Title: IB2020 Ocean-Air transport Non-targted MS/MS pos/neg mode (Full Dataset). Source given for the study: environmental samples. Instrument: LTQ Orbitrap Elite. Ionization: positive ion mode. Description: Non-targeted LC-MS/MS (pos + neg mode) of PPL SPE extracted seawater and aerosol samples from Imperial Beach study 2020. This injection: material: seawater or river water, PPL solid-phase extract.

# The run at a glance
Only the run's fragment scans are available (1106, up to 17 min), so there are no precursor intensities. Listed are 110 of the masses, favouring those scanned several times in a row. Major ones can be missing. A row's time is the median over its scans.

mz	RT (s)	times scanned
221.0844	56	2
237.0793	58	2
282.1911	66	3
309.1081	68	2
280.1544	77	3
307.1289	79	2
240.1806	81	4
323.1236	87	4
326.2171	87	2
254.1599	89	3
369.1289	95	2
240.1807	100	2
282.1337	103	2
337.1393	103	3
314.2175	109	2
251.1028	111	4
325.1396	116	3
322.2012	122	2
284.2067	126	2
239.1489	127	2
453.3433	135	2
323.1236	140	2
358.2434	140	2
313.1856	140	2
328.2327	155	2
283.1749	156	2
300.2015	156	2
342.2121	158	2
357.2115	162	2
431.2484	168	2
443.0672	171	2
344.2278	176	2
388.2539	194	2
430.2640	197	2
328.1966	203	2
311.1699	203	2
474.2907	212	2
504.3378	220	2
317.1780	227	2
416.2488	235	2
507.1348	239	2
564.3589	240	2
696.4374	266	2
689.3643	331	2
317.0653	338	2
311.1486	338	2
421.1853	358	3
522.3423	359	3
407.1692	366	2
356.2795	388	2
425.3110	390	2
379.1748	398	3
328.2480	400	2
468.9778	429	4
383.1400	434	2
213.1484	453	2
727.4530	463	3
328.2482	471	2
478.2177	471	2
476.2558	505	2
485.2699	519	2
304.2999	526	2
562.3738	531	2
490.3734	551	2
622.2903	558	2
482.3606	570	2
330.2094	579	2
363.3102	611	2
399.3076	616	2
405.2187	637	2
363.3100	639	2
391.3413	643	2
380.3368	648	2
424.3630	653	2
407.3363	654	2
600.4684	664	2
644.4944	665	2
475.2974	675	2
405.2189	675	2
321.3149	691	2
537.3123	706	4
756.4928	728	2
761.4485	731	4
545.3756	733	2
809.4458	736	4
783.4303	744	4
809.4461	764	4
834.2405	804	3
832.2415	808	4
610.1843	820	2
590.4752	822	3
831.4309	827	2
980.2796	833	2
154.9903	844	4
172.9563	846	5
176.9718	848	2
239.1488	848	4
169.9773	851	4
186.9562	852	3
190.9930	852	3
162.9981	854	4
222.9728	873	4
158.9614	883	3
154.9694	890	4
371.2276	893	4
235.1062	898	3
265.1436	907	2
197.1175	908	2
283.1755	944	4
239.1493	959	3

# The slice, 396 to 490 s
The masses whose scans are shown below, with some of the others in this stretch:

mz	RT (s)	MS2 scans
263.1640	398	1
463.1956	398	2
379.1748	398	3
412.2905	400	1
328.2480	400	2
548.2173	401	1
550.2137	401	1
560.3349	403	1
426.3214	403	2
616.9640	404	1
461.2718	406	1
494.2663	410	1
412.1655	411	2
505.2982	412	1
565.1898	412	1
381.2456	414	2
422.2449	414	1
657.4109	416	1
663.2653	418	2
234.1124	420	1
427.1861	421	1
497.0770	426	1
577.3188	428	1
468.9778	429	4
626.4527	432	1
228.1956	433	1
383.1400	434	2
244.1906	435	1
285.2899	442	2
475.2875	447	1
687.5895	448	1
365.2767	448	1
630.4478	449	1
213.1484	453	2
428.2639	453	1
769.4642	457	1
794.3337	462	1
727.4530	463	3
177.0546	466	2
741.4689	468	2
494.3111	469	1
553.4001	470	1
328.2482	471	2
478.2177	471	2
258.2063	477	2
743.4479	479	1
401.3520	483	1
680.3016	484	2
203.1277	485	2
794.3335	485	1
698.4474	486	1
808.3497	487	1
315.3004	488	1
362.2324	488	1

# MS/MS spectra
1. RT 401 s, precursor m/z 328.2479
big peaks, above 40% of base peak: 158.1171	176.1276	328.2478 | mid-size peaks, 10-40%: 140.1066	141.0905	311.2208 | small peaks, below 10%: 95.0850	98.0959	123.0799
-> Assigned product ions: 176.1276 C8H18NO3+, 158.1171 C8H16NO2+, 140.1066 C8H14NO+, 123.0799 C8H11O+. [M+H]+ of C18H33NO4; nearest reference CC(C)CC1NC(=O)CCCCCCCC(C)OC(=O)CC1O, or a close isomer.

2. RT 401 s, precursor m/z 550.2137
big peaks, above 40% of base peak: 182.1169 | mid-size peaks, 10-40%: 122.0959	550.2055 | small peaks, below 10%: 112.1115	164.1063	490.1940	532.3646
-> Fragments with one fitting formula: 164.1063 C10H14NO+, 122.0959 C8H12N+. No confident formula. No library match.

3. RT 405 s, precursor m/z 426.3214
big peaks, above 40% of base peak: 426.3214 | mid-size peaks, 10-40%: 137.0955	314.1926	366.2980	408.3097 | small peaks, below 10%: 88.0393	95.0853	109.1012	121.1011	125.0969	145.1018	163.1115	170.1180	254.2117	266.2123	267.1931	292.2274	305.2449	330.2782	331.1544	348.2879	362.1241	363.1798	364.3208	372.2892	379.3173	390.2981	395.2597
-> Fragments: 408.3097 C24H42NO4+, 366.2980 C22H40NO3+. Ion formula C24H44NO5+; adduct and structure open. Estimated probability 0.99.

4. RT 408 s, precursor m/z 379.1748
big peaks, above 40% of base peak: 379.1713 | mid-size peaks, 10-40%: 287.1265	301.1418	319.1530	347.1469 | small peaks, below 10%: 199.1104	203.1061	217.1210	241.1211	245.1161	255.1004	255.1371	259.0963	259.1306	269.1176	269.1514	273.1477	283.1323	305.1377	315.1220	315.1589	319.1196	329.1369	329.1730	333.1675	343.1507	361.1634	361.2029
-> Assigned product ions: 347.1469 C19H23O6+, 319.1530 C18H23O5+, 301.1418 C18H21O4+, 287.1265 C17H19O4+. Likely formula C20H26O7 ([M+H]+, ion C20H27O7+). Estimated probability 0.87.

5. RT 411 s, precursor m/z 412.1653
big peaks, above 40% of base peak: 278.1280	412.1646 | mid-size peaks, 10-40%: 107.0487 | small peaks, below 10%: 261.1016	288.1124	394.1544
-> Assigned product ions: 278.1280 C17H16N3O+, 107.0487 C7H7O+. Coelenteramide, C25H21N3O3, [M+H]+, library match (level 2). SMILES n1cc(-c2ccc(O)cc2)nc(Cc2ccccc2)c1N=C(O)Cc1ccc(O)cc1

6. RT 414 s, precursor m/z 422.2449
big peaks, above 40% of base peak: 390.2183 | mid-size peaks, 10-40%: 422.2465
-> Mass differences fit CH4O to 390.2183. Tentative formulas, best first: C23H37NO4P+, score 0.15. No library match.

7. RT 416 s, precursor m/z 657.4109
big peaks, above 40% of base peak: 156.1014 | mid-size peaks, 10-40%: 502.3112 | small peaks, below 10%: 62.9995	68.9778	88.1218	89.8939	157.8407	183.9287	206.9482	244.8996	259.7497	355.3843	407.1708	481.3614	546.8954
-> Best ion formula, uncertain: C37H57N2O8+. Another ion of the same compound would help confirm this. Estimated probability 0.54.

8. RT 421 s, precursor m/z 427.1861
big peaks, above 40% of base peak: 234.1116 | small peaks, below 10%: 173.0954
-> Peaks explained: 234.1116 C13H16NO3+, 173.0954 C12H13O+. Best ion formula, uncertain: C23H27N2O6+. Estimated probability 0.83.

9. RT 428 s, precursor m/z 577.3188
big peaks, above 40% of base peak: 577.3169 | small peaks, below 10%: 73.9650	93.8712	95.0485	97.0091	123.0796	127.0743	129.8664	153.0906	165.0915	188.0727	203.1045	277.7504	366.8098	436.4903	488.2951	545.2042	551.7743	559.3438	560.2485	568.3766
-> Ion formula C26H50NaO12+; adduct and structure open. Another ion of the same compound would help confirm this.

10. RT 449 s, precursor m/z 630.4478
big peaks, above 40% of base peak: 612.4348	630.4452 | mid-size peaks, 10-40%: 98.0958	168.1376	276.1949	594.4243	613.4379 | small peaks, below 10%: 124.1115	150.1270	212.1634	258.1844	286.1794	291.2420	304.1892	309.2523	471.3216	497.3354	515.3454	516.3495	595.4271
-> Assigned ions: 612.4348 C36H58N3O5+, 594.4243 C36H56N3O4+. Ion formula C36H60N3O6+; adduct and structure open. Estimated probability 0.93.

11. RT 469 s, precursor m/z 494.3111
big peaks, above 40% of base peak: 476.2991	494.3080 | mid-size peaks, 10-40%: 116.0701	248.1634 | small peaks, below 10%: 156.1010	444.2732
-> Mass differences fit H2O to 476.2991. Assigned ions: 476.2991 C27H42NO6+, 248.1634 C15H22NO2+, 116.0701 C5H10NO2+. Likely formula C27H43NO7 ([M+H]+, ion C27H44NO7+). Estimated probability 0.76.

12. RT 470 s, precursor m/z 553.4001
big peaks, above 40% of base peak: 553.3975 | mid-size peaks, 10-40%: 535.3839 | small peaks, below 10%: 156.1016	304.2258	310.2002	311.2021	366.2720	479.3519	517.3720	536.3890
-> Best ion formula, uncertain: C34H53N2O4+.

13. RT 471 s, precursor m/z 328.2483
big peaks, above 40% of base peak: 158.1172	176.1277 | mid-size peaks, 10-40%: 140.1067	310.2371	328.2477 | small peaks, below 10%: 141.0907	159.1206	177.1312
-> Peaks explained: 310.2371 C18H32NO3+, 176.1277 C8H18NO3+, 158.1172 C8H16NO2+, 140.1067 C8H14NO+. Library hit: CC(C)CC1NC(=O)CCCCCCCC(C)OC(=O)CC1O; C18H33NO4; [M+H]+.

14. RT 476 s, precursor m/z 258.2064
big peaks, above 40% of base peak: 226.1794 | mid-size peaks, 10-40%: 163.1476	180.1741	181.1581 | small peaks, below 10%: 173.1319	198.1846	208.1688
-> Assigned product ions: 226.1794 C13H24NO2+, 181.1581 C12H21O+, 180.1741 C12H22N+, 163.1476 C12H19+. Likely formula C14H27NO3 ([M+H]+, ion C14H28NO3+). Estimated probability 0.97.
Chance of each structure for C14H27NO3 [M+H]+:
- 9% COC(=O)CCCCCCCCCCCC(N)=O (in silico)
- 3% 14-amino-14-oxotetradecanoic acid, NC(=O)CCCCCCCCCCCCC(=O)O (in silico)
- 88% none of these

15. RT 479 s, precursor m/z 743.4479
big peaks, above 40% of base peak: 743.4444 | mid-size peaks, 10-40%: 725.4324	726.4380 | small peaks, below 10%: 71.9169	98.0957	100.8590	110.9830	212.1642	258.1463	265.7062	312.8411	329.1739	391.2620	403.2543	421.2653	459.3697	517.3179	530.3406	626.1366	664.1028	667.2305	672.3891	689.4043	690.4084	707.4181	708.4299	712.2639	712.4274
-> Assigned product ions: 725.4324 C41H61N2O9+, 391.2620 C27H35O2+, 212.1642 C12H22NO2+, 98.0957 C6H12N+. Best ion formula, uncertain: C41H63N2O10+. Estimated probability 0.60.

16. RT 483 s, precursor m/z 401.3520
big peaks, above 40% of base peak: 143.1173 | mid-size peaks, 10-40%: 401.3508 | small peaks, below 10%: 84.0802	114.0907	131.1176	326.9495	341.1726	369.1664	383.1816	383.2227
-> Fragments with one fitting formula: 143.1173 C7H15N2O+, 131.1176 C6H15N2O+, 114.0907 C6H12NO+, 84.0802 C5H10N+. Tentative formulas, best first: C26H45N2O+, score 0.29. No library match.

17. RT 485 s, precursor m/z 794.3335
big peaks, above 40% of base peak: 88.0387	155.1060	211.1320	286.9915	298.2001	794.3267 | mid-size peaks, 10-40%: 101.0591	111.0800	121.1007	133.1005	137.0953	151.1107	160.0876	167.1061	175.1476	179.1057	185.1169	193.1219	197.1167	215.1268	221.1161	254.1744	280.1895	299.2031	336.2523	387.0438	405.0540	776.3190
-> Mass differences fit H2O to 776.3190. Fragments with one fitting formula: 167.1061 C10H15O2+, 155.1060 C9H15O2+, 121.1007 C9H13+, 111.0800 C7H11O+, 88.0387 C3H6NO2+. No confident formula. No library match.

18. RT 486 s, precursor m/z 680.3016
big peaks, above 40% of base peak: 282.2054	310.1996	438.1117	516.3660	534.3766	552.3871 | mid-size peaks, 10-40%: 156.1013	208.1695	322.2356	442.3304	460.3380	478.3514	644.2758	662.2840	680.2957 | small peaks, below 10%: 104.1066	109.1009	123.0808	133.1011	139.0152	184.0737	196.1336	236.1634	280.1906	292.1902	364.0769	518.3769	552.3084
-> Fragments with one fitting formula: 156.1013 C8H14NO2+, 109.1009 C8H13+, 104.1066 C5H14NO+. No confident formula. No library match.

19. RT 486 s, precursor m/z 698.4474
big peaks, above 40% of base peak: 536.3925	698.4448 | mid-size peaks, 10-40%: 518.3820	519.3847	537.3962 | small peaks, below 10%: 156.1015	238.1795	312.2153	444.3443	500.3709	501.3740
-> Mass differences fit C6H10O5 to 536.3925, C6H12O6 to 518.3820. Fragments with one fitting formula: 156.1015 C8H14NO2+. No confident formula. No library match.

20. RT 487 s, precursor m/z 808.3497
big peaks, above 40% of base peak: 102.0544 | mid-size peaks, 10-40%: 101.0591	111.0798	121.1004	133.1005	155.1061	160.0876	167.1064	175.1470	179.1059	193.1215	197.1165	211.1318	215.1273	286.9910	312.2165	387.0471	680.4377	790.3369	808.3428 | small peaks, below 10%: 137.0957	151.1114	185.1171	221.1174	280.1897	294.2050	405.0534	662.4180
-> Mass differences fit H2O to 790.3369. Fragments with one fitting formula: 155.1061 C9H15O2+, 133.1005 C10H13+, 121.1004 C9H13+, 102.0544 C4H8NO2+, 101.0591 C5H9O2+. No confident formula. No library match.

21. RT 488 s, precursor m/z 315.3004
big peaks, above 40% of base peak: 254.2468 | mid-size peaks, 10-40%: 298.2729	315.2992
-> Mass differences fit NH3 to 298.2729. Best ion formula, uncertain: C18H39N2O2+. Another ion of the same compound would help confirm this. Estimated probability 0.69.

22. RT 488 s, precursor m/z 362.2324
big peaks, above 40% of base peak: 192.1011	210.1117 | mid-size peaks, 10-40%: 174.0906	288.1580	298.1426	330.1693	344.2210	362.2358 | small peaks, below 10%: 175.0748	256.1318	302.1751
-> Fragment formulas: 210.1117 C11H16NO3+, 192.1011 C11H14NO2+, 174.0906 C11H12NO+. Likely formula C21H31NO4 ([M+H]+, ion C21H32NO4+). Estimated probability 0.74.

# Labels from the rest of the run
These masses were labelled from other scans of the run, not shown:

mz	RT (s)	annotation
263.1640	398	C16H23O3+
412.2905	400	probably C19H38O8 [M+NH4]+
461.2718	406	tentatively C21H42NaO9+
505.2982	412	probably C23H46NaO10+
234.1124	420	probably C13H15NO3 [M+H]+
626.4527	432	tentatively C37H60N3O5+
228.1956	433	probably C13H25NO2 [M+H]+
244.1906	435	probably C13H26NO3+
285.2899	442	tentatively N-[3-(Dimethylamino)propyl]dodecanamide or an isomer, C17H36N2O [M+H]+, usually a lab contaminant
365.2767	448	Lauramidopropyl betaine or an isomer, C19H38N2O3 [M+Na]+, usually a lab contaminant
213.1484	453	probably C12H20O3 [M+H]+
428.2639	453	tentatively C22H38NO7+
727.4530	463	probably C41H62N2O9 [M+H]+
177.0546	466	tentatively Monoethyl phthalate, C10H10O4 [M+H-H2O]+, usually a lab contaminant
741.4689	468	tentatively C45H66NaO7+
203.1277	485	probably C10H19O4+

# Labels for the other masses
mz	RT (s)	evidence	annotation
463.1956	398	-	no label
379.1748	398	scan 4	probably C20H26O7 [M+H]+
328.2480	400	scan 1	tentatively CC(C)CC1NC(=O)CCCCCCCC(C)OC(=O)CC1O or an isomer, C18H33NO4 [M+H]+
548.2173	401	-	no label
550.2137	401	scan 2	no label
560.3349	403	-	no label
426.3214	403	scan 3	C24H44NO5+
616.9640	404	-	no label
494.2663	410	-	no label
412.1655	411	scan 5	putatively Coelenteramide, C25H21N3O3 [M+H]+
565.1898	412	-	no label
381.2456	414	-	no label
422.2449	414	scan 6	no label
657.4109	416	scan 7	tentatively C37H57N2O8+
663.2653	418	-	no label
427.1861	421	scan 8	tentatively C23H27N2O6+
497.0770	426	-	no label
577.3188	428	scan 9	probably C26H50NaO12+
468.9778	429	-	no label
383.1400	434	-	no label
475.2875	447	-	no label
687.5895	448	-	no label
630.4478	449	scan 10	C36H60N3O6+
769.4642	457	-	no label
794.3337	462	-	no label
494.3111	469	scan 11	probably C27H43NO7 [M+H]+
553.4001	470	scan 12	tentatively C34H53N2O4+
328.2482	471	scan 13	putatively CC(C)CC1NC(=O)CCCCCCCC(C)OC(=O)CC1O, C18H33NO4 [M+H]+
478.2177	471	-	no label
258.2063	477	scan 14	probably C14H27NO3 [M+H]+
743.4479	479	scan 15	tentatively C41H63N2O10+
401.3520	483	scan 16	no label
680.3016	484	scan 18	no label
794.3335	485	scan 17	no label
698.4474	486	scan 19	no label
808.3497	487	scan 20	no label
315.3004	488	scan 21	tentatively C18H39N2O2+
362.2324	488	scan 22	probably C21H31NO4 [M+H]+